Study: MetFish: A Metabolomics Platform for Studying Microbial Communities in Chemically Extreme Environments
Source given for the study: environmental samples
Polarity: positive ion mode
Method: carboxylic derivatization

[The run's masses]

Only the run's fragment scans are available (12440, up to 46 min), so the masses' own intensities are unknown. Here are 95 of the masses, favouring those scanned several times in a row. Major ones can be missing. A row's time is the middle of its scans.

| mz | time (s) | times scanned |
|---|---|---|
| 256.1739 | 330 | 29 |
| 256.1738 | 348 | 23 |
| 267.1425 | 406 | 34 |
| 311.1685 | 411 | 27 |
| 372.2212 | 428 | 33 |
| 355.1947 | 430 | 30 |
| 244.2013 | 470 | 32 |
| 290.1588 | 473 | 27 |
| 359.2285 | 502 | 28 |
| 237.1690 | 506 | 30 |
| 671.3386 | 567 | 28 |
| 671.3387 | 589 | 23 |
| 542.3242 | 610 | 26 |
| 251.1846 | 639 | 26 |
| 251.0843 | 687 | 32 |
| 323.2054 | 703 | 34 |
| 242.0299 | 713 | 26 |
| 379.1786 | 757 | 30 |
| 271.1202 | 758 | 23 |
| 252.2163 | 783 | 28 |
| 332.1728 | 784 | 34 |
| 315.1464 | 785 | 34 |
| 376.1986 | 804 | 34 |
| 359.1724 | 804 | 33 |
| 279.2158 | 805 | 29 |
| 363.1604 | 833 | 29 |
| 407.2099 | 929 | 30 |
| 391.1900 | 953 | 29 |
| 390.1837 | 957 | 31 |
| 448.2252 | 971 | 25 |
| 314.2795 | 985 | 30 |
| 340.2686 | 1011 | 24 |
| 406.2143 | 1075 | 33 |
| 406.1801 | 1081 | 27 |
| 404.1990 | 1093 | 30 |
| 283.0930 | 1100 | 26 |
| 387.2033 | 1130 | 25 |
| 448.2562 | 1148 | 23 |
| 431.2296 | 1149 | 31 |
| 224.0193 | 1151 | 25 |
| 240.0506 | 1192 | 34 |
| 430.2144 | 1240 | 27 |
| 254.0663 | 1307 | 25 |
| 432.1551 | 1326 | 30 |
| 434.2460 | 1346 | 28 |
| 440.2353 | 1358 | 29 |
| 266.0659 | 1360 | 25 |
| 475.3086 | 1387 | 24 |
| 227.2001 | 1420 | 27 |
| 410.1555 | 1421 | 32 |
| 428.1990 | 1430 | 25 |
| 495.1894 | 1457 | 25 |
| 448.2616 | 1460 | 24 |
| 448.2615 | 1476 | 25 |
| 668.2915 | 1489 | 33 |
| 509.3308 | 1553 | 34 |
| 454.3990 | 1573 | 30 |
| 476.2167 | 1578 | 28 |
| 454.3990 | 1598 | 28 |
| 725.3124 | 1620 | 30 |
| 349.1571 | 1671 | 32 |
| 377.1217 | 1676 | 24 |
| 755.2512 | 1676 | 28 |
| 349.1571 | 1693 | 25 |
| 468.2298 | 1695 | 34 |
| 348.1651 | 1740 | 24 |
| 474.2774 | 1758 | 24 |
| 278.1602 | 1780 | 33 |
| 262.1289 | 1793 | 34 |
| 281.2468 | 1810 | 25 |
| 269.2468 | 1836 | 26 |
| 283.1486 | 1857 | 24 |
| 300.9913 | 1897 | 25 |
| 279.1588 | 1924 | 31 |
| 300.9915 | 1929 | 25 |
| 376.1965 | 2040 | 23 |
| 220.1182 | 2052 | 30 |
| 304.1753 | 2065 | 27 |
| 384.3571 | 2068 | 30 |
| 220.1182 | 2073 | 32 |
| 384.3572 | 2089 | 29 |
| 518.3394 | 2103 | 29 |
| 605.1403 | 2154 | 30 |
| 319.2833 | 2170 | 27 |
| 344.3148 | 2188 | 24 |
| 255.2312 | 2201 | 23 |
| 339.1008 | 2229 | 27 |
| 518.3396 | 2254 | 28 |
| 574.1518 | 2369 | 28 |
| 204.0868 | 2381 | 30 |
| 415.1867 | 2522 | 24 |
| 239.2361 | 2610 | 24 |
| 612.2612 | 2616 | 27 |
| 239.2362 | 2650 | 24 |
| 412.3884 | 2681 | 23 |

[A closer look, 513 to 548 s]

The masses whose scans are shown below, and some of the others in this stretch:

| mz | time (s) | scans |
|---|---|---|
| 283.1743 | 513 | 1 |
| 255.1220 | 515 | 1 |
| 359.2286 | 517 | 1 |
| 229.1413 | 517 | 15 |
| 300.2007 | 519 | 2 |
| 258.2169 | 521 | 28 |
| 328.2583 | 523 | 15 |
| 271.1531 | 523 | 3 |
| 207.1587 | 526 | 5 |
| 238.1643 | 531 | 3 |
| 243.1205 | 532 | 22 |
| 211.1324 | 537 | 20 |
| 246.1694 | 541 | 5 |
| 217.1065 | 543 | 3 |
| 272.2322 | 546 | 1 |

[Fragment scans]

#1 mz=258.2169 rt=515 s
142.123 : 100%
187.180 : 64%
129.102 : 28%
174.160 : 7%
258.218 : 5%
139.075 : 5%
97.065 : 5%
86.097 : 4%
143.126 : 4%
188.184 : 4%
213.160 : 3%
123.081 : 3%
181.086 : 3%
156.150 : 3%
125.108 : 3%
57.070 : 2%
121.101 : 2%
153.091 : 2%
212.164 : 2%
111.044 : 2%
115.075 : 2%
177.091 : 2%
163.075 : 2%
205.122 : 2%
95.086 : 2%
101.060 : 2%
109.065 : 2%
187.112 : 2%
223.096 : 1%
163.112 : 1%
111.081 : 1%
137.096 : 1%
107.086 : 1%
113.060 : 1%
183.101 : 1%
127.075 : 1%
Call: The ion is C13H28N3O2+. Estimated probability 0.95.
Peak formulas, by exact mass: m/z 86.097 C5H12N+; m/z 97.065 C6H9O+; m/z 129.102 C6H13N2O+; m/z 139.075 C8H11O2+; m/z 142.123 C8H16NO+; m/z 174.160 C8H20N3O+ (loss of C5H8O); m/z 187.180 C10H23N2O+ (loss of C3H5NO); m/z 258.218 C13H28N3O2+ (precursor)

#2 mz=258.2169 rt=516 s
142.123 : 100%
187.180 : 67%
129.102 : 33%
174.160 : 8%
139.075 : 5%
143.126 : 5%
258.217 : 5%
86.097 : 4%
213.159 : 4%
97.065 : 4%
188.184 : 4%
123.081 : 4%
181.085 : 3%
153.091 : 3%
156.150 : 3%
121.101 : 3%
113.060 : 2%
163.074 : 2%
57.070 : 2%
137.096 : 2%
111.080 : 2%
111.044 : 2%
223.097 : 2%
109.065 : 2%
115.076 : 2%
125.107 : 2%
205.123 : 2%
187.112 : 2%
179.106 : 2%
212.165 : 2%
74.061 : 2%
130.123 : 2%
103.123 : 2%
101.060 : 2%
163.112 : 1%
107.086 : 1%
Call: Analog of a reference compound (CC=C(C)C(=O)NCCCNCCCCNC=O); mass difference +2.0157, +H2. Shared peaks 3, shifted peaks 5. So [M+H]+ of C13H27N3O2. The formula is firmer than the structure.
Peak formulas, by exact mass: m/z 129.102 C6H13N2O+; m/z 130.123 C7H16NO+; m/z 142.123 C8H16NO+; m/z 156.150 C8H18N3+; m/z 174.160 C8H20N3O+ (loss of C5H8O); m/z 187.180 C10H23N2O+ (loss of C3H5NO); m/z 213.159 C11H21N2O2+ (loss of C2H7N); m/z 258.217 C13H28N3O2+ (precursor)

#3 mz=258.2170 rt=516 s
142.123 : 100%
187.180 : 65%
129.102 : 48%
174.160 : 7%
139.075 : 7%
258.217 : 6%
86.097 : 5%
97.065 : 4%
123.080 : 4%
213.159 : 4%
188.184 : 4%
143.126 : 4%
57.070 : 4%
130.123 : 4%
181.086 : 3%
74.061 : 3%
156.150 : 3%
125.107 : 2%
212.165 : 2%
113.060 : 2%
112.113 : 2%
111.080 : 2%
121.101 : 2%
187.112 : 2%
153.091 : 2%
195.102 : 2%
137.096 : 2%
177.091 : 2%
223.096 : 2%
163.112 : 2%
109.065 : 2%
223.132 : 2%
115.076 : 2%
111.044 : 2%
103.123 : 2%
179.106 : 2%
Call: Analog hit: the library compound | CC=C(C)C(=O)NCCCNCCCCNC=O | [M+H]+ | delta +2.0157 | +H2. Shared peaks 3, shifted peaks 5. Formula C13H27N3O2, [M+H]+. Likely change: two more hydrogens (a reduced form). Treat the relationship as a lead only.
Peak formulas, by exact mass: m/z 112.113 C7H14N+; m/z 129.102 C6H13N2O+; m/z 130.123 C7H16NO+; m/z 142.123 C8H16NO+; m/z 156.150 C8H18N3+; m/z 174.160 C8H20N3O+ (loss of C5H8O); m/z 187.180 C10H23N2O+ (loss of C3H5NO); m/z 258.217 C13H28N3O2+ (precursor)

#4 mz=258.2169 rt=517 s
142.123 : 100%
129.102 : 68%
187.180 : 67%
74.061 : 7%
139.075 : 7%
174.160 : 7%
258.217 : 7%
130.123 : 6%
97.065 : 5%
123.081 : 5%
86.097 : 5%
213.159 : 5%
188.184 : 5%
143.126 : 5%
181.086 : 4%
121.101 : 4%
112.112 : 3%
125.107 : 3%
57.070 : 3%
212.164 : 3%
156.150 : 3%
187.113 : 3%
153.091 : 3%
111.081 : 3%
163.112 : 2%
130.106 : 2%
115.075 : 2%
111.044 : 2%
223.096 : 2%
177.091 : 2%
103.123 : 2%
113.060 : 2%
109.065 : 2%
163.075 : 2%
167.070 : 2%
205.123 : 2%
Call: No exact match. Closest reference: a known compound, CC=C(C)C(=O)NCCCNCCCCNC=O ([M+H]+ 256.2020), shifted by +2.0157 (+H2). (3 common, 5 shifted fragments) So [M+H]+ of C13H27N3O2. Probably two more hydrogens (a reduced form); the site is not known. The scaffold is a hypothesis.
Peak formulas, by exact mass: m/z 112.112 C7H14N+; m/z 129.102 C6H13N2O+; m/z 130.123 C7H16NO+; m/z 142.123 C8H16NO+; m/z 156.150 C8H18N3+; m/z 174.160 C8H20N3O+ (loss of C5H8O); m/z 187.180 C10H23N2O+ (loss of C3H5NO); m/z 258.217 C13H28N3O2+ (precursor)

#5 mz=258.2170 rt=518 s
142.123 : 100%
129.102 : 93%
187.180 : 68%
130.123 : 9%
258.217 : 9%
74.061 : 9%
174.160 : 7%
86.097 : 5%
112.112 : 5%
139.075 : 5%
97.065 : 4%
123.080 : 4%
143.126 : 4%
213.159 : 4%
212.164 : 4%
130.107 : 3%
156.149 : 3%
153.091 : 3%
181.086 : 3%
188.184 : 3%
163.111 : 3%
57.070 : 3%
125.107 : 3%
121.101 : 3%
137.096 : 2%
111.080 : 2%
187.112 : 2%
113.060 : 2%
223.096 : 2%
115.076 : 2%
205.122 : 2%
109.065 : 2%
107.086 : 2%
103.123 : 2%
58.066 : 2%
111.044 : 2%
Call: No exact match. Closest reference: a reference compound, CC=C(C)C(=O)NCCCNCCCCNC=O ([M+H]+ 256.2020), shifted by +2.0157 (+H2). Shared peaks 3, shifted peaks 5. Formula C13H27N3O2, [M+H]+. Suggests two more hydrogens (a reduced form). The link is tentative.
Peak formulas, by exact mass: m/z 112.112 C7H14N+; m/z 129.102 C6H13N2O+; m/z 130.123 C7H16NO+; m/z 142.123 C8H16NO+; m/z 156.149 C8H18N3+; m/z 174.160 C8H20N3O+ (loss of C5H8O); m/z 187.180 C10H23N2O+ (loss of C3H5NO); m/z 258.217 C13H28N3O2+ (precursor)

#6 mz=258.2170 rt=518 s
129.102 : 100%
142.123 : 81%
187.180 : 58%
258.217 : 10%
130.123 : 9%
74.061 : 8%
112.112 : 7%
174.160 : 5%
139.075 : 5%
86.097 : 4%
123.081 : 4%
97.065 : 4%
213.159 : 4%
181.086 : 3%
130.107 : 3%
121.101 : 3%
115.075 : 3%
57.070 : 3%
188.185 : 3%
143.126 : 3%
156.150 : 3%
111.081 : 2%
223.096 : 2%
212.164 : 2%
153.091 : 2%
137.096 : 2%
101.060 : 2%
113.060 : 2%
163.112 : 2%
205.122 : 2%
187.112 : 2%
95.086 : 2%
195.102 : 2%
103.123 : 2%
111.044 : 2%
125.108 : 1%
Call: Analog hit: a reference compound | CC=C(C)C(=O)NCCCNCCCCNC=O | [M+H]+ | delta +2.0157 | +H2. (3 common, 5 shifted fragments) So [M+H]+ of C13H27N3O2. Likely change: two more hydrogens (a reduced form). The scaffold is a hypothesis.
Peak formulas, by exact mass: m/z 112.112 C7H14N+; m/z 129.102 C6H13N2O+; m/z 130.123 C7H16NO+; m/z 142.123 C8H16NO+; m/z 156.150 C8H18N3+; m/z 174.160 C8H20N3O+ (loss of C5H8O); m/z 187.180 C10H23N2O+ (loss of C3H5NO); m/z 258.217 C13H28N3O2+ (precursor)

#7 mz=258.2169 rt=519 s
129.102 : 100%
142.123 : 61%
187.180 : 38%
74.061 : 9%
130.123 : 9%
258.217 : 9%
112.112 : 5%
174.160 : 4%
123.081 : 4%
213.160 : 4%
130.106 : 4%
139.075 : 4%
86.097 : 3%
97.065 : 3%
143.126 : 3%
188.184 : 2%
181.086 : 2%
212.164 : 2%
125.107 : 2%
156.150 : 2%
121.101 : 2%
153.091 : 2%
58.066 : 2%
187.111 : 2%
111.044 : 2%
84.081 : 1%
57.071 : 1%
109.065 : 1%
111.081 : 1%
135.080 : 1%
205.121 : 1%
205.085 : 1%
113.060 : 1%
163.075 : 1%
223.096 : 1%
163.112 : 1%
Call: Level 3: related to the [M+H]+ ion of a known compound, CC=C(C)C(=O)NCCCNCCCCNC=O, with +H2 (+2.0157 Da). 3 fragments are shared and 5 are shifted. So [M+H]+ of C13H27N3O2. Most simply two more hydrogens (a reduced form), position undetermined. The formula is firmer than the structure.
Peak formulas, by exact mass: m/z 112.112 C7H14N+; m/z 129.102 C6H13N2O+; m/z 130.123 C7H16NO+; m/z 142.123 C8H16NO+; m/z 156.150 C8H18N3+; m/z 174.160 C8H20N3O+ (loss of C5H8O); m/z 187.180 C10H23N2O+ (loss of C3H5NO); m/z 213.160 C11H21N2O2+ (loss of C2H7N); m/z 258.217 C13H28N3O2+ (precursor)

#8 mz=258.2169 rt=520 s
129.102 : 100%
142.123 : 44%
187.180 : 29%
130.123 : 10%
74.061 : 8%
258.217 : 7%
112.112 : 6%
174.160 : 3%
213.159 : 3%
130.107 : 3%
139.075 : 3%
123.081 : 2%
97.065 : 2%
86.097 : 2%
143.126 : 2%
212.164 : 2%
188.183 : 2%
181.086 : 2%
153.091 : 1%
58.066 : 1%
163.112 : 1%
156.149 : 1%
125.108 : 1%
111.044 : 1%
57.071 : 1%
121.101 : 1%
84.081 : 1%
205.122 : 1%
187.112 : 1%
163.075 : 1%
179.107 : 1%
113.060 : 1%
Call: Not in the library, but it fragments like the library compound (CC=C(C)C(=O)NCCCNCCCCNC=O) offset by +2.0157 = +H2. 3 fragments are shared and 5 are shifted. That gives C13H27N3O2 ([M+H]+). Suggests two more hydrogens (a reduced form). The scaffold is a hypothesis.
Peak formulas, by exact mass: m/z 112.112 C7H14N+; m/z 129.102 C6H13N2O+; m/z 130.123 C7H16NO+; m/z 142.123 C8H16NO+; m/z 156.149 C8H18N3+; m/z 174.160 C8H20N3O+ (loss of C5H8O); m/z 187.180 C10H23N2O+ (loss of C3H5NO); m/z 258.217 C13H28N3O2+ (precursor)

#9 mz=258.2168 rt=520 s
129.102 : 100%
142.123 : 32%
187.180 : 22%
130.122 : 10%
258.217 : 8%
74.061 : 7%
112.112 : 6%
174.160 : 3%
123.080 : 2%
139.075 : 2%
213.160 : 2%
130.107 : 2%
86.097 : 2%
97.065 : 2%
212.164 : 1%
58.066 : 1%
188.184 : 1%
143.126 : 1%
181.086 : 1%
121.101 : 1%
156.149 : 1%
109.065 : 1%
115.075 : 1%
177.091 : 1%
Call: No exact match. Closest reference: a known compound, CC=C(C)C(=O)NCCCNCCCCNC=O ([M+H]+ 256.2020), shifted by +2.0157 (+H2). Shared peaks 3, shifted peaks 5. Ion C13H28N3O2+, neutral C13H27N3O2. Likely change: two more hydrogens (a reduced form). The scaffold is a hypothesis.
Peak formulas, by exact mass: m/z 112.112 C7H14N+; m/z 129.102 C6H13N2O+; m/z 130.122 C7H16NO+; m/z 142.123 C8H16NO+; m/z 156.149 C8H18N3+; m/z 174.160 C8H20N3O+ (loss of C5H8O); m/z 187.180 C10H23N2O+ (loss of C3H5NO); m/z 213.160 C11H21N2O2+ (loss of C2H7N); m/z 258.217 C13H28N3O2+ (precursor)

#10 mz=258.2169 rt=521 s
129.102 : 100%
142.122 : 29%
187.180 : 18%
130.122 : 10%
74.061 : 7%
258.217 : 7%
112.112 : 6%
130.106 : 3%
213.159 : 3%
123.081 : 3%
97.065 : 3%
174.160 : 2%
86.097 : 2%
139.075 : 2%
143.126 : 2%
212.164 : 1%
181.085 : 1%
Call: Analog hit: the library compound | CC=C(C)C(=O)NCCCNCCCCNC=O | [M+H]+ | delta +2.0157 | +H2. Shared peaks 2, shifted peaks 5. Formula C13H27N3O2, [M+H]+. Likely change: two more hydrogens (a reduced form). The scaffold is a hypothesis.
Peak formulas, by exact mass: m/z 112.112 C7H14N+; m/z 129.102 C6H13N2O+; m/z 130.122 C7H16NO+; m/z 142.122 C8H16NO+; m/z 174.160 C8H20N3O+ (loss of C5H8O); m/z 187.180 C10H23N2O+ (loss of C3H5NO); m/z 213.159 C11H21N2O2+ (loss of C2H7N); m/z 258.217 C13H28N3O2+ (precursor)

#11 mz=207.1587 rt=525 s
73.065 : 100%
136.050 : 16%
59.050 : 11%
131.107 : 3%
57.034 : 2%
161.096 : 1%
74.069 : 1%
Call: Ion C10H23O4+, likely [M+H]+ of C10H22O4; structure open. Estimated probability 0.95. Likely class: Organooxygen compounds.
Ranked candidates for C10H22O4 [M+H]+: COCC(C)OCC(C)OCC(C)O: 0.37; 2-[2-(2-methoxypropoxy)propoxy]propan-1-ol, COC(C)COC(C)COC(C)CO: 0.07; 1-[2-(2-methoxypropoxy)propoxy]propan-2-ol, COC(C)COC(C)COCC(C)O: 0.05; none of these: 0.51
Peak formulas, by exact mass: m/z 59.050 C3H7O+; m/z 73.065 C4H9O+

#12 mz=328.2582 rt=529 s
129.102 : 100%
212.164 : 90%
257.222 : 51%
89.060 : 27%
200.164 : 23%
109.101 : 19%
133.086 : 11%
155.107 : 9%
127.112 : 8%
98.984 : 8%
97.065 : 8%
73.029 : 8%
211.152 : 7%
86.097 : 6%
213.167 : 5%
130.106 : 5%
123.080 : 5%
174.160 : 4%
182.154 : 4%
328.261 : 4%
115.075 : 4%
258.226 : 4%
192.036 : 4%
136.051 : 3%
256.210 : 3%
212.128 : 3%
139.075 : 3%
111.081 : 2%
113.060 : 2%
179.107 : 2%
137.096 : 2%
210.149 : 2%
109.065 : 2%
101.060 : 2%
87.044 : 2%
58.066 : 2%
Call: Small ions: 129.102 C6H13N2O+, 109.101 C8H13+, 97.065 C6H9O+, 89.060 C4H9O2+, 86.097 C5H12N+, 73.029 C3H5O2+.

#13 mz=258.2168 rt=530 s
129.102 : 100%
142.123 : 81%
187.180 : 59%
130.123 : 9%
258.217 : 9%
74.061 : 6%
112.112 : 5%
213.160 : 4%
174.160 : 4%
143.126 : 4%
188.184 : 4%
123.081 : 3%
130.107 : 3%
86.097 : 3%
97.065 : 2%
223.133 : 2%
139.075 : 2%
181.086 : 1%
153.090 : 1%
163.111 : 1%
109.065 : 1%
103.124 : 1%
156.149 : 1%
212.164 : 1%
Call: Level 3: related to the [M+H]+ ion of a known compound, CC=C(C)C(=O)NCCCNCCCCNC=O, with +H2 (+2.0157 Da). 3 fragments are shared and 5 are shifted. Ion C13H28N3O2+, neutral C13H27N3O2. Most simply two more hydrogens (a reduced form), position undetermined.
Peak formulas, by exact mass: m/z 112.112 C7H14N+; m/z 129.102 C6H13N2O+; m/z 130.123 C7H16NO+; m/z 142.123 C8H16NO+; m/z 156.149 C8H18N3+; m/z 174.160 C8H20N3O+ (loss of C5H8O); m/z 187.180 C10H23N2O+ (loss of C3H5NO); m/z 213.160 C11H21N2O2+ (loss of C2H7N); m/z 258.217 C13H28N3O2+ (precursor)

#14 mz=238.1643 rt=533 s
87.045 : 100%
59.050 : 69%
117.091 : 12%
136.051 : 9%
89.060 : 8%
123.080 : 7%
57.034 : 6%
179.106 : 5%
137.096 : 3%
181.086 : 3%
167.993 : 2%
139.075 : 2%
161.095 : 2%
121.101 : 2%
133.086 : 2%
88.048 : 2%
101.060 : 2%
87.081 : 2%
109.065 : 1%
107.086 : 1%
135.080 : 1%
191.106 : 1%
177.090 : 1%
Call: Ion C10H24NO5+, likely [M+NH4]+ of C10H20O5; structure open. Estimated probability 0.99.
Peak formulas, by exact mass: m/z 57.034 C3H5O+; m/z 59.050 C3H7O+; m/z 87.045 C4H7O2+; m/z 89.060 C4H9O2+; m/z 117.091 C6H13O2+; m/z 123.080 C8H11O+

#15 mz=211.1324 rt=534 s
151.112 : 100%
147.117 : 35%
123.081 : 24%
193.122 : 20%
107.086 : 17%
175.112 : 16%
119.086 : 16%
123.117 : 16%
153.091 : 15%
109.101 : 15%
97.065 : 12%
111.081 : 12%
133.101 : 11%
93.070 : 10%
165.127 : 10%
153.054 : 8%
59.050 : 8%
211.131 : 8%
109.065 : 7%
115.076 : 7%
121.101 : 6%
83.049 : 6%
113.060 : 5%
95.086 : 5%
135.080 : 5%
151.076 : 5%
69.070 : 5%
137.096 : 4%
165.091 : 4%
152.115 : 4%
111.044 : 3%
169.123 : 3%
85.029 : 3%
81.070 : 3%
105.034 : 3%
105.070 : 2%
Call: Ion C12H19O3+, likely [M+H]+ of C12H18O3; structure open. Estimated probability 0.85.
Peak formulas, by exact mass: m/z 59.050 C3H7O+; m/z 69.070 C5H9+; m/z 83.049 C5H7O+; m/z 93.070 C7H9+; m/z 95.086 C7H11+; m/z 97.065 C6H9O+; m/z 107.086 C8H11+; m/z 109.065 C7H9O+; m/z 109.101 C8H13+; m/z 111.081 C7H11O+; m/z 113.060 C6H9O2+ (loss of C6H10O); m/z 115.076 C6H11O2+ (loss of C6H8O); m/z 119.086 C9H11+ (loss of C3H8O3); m/z 121.101 C9H13+ (loss of C3H6O3); m/z 123.081 C8H11O+ (loss of C4H8O2); m/z 123.117 C9H15+ (loss of C3H4O3); m/z 133.101 C10H13+ (loss of C2H6O3); m/z 135.080 C9H11O+ (loss of C3H8O2); m/z 137.096 C9H13O+ (loss of C3H6O2); m/z 147.117 C11H15+ (loss of CH2O2 + H2O); m/z 151.076 C9H11O2+ (loss of C3H8O); m/z 151.112 C10H15O+ (loss of C2H4O2); m/z 153.091 C9H13O2+ (loss of C3H6O); m/z 165.091 C10H13O2+ (loss of C2H6O); m/z 165.127 C11H17O+ (loss of CH2O2); m/z 175.112 C12H15O+ (loss of 2 H2O); m/z 193.122 C12H17O2+ (loss of H2O); m/z 211.131 C12H19O3+ (precursor)

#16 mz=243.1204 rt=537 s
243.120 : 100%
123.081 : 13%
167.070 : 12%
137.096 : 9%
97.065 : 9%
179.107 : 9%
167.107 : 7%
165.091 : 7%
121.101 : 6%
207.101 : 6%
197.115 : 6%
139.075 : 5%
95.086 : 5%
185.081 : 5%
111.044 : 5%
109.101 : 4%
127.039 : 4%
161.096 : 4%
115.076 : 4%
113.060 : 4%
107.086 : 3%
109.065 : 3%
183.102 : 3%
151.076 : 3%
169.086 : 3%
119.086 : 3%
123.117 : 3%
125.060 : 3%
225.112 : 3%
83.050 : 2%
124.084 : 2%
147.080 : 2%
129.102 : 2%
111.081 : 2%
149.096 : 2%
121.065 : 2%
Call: Appears at about the same time as scan 14, and together they fit one molecule, C10H20O5, as [M+NH4]+ there and [M+Na]+ here. Without that clue: Losses from the precursor: H2O to 225.112, 2 H2O to 207.101, CH2O2 + H2O to 179.107. Small ions: 119.086 C9H11+, 115.076 C6H11O2+, 107.086 C8H11+. Tentative formulas, best first: C10H20NaO5+, score 0.13.

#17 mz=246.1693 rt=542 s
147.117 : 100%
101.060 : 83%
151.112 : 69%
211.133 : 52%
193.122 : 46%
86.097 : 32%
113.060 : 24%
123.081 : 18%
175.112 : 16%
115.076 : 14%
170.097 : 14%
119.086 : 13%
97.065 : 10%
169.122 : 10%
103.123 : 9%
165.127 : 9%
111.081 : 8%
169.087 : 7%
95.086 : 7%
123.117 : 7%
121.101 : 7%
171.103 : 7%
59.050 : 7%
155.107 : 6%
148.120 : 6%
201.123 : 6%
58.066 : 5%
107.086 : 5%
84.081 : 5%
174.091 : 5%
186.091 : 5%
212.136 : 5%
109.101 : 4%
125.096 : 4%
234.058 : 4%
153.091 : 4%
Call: The ion is C12H24NO4+. Estimated probability 1.00.
Peak formulas, by exact mass: m/z 59.050 C3H7O+; m/z 95.086 C7H11+; m/z 97.065 C6H9O+; m/z 101.060 C5H9O2+; m/z 107.086 C8H11+; m/z 109.101 C8H13+; m/z 111.081 C7H11O+; m/z 113.060 C6H9O2+; m/z 115.076 C6H11O2+; m/z 119.086 C9H11+; m/z 121.101 C9H13+; m/z 123.081 C8H11O+; m/z 123.117 C9H15+; m/z 147.117 C11H15+; m/z 151.112 C10H15O+; m/z 155.107 C9H15O2+ (loss of C3H9NO2); m/z 165.127 C11H17O+; m/z 169.087 C9H13O3+; m/z 169.122 C10H17O2+ (loss of C2H7NO2); m/z 175.112 C12H15O+; m/z 193.122 C12H17O2+ (loss of 2 H2O + NH3); m/z 211.133 C12H19O3+ (loss of H2O + NH3)

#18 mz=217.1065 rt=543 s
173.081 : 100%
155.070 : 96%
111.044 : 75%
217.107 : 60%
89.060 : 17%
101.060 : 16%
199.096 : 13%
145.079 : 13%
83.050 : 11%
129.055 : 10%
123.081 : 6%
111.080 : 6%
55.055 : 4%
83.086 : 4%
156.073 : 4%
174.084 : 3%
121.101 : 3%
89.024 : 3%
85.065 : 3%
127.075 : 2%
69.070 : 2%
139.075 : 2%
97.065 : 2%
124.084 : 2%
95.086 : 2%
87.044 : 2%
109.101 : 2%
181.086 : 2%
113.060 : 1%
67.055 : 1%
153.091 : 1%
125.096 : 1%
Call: [M+H]+ of C10H16O5; best candidate, uncertain: Lactone G (AA-DEG), O=C1CCCCC(=O)OCCOCCO1. Estimated probability 0.62.
Ranked candidates for C10H16O5 [M+H]+: Lactone G (AA-DEG), O=C1CCCCC(=O)OCCOCCO1: 0.62; none of these: 0.38
Peak formulas, by exact mass: m/z 55.055 C4H7+; m/z 83.050 C5H7O+; m/z 83.086 C6H11+; m/z 89.060 C4H9O2+; m/z 101.060 C5H9O2+; m/z 111.044 C6H7O2+; m/z 111.080 C7H11O+; m/z 123.081 C8H11O+ (loss of C2H6O4); m/z 129.055 C6H9O3+ (loss of C4H8O2); m/z 155.070 C8H11O3+ (loss of C2H6O2); m/z 173.081 C8H13O4+ (loss of C2H4O); m/z 199.096 C10H15O4+ (loss of H2O); m/z 217.107 C10H17O5+ (precursor)

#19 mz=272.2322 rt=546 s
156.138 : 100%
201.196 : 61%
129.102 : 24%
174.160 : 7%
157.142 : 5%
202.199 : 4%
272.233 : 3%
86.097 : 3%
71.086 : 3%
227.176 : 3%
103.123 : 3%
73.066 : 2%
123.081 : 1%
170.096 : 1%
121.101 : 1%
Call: Best ion formula, uncertain: C14H30N3O2+. Estimated probability 0.65.
Peak formulas, by exact mass: m/z 129.102 C6H13N2O+; m/z 156.138 C9H18NO+; m/z 174.160 C8H20N3O+ (loss of C6H10O); m/z 201.196 C11H25N2O+ (loss of C3H5NO); m/z 272.233 C14H30N3O2+ (precursor)

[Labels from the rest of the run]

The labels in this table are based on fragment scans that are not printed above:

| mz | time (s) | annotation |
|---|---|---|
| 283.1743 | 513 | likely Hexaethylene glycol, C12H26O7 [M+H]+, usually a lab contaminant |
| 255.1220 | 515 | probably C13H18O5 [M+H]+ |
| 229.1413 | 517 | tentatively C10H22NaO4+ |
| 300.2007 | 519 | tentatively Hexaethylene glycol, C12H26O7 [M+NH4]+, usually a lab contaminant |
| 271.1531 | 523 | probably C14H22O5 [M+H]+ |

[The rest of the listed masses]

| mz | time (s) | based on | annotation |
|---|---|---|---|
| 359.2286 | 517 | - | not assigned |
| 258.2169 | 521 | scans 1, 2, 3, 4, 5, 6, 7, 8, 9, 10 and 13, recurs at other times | probably C13H27N3O2 [M+H]+ (perhaps background, or a peak's tail) |
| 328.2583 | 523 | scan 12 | not assigned |
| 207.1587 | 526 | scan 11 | probably C10H22O4 [M+H]+ |
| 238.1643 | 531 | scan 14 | probably C10H20O5 [M+NH4]+ |
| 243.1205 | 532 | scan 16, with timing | probably [M+Na]+ of the molecule that gives 238.1643 (C10H20O5) |
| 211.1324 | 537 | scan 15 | probably C12H18O3 [M+H]+ |
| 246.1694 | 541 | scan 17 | C12H24NO4+ |
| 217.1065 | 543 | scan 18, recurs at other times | tentatively Lactone G (AA-DEG), C10H16O5 [M+H]+, usually a lab contaminant (perhaps background, or a peak's tail) |
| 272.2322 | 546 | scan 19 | tentatively C14H30N3O2+ |

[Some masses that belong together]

- At 531 s, 2 masses probably come from one molecule, C10H20O5: 238.1643 [M+NH4]+ and 243.1205 [M+Na]+.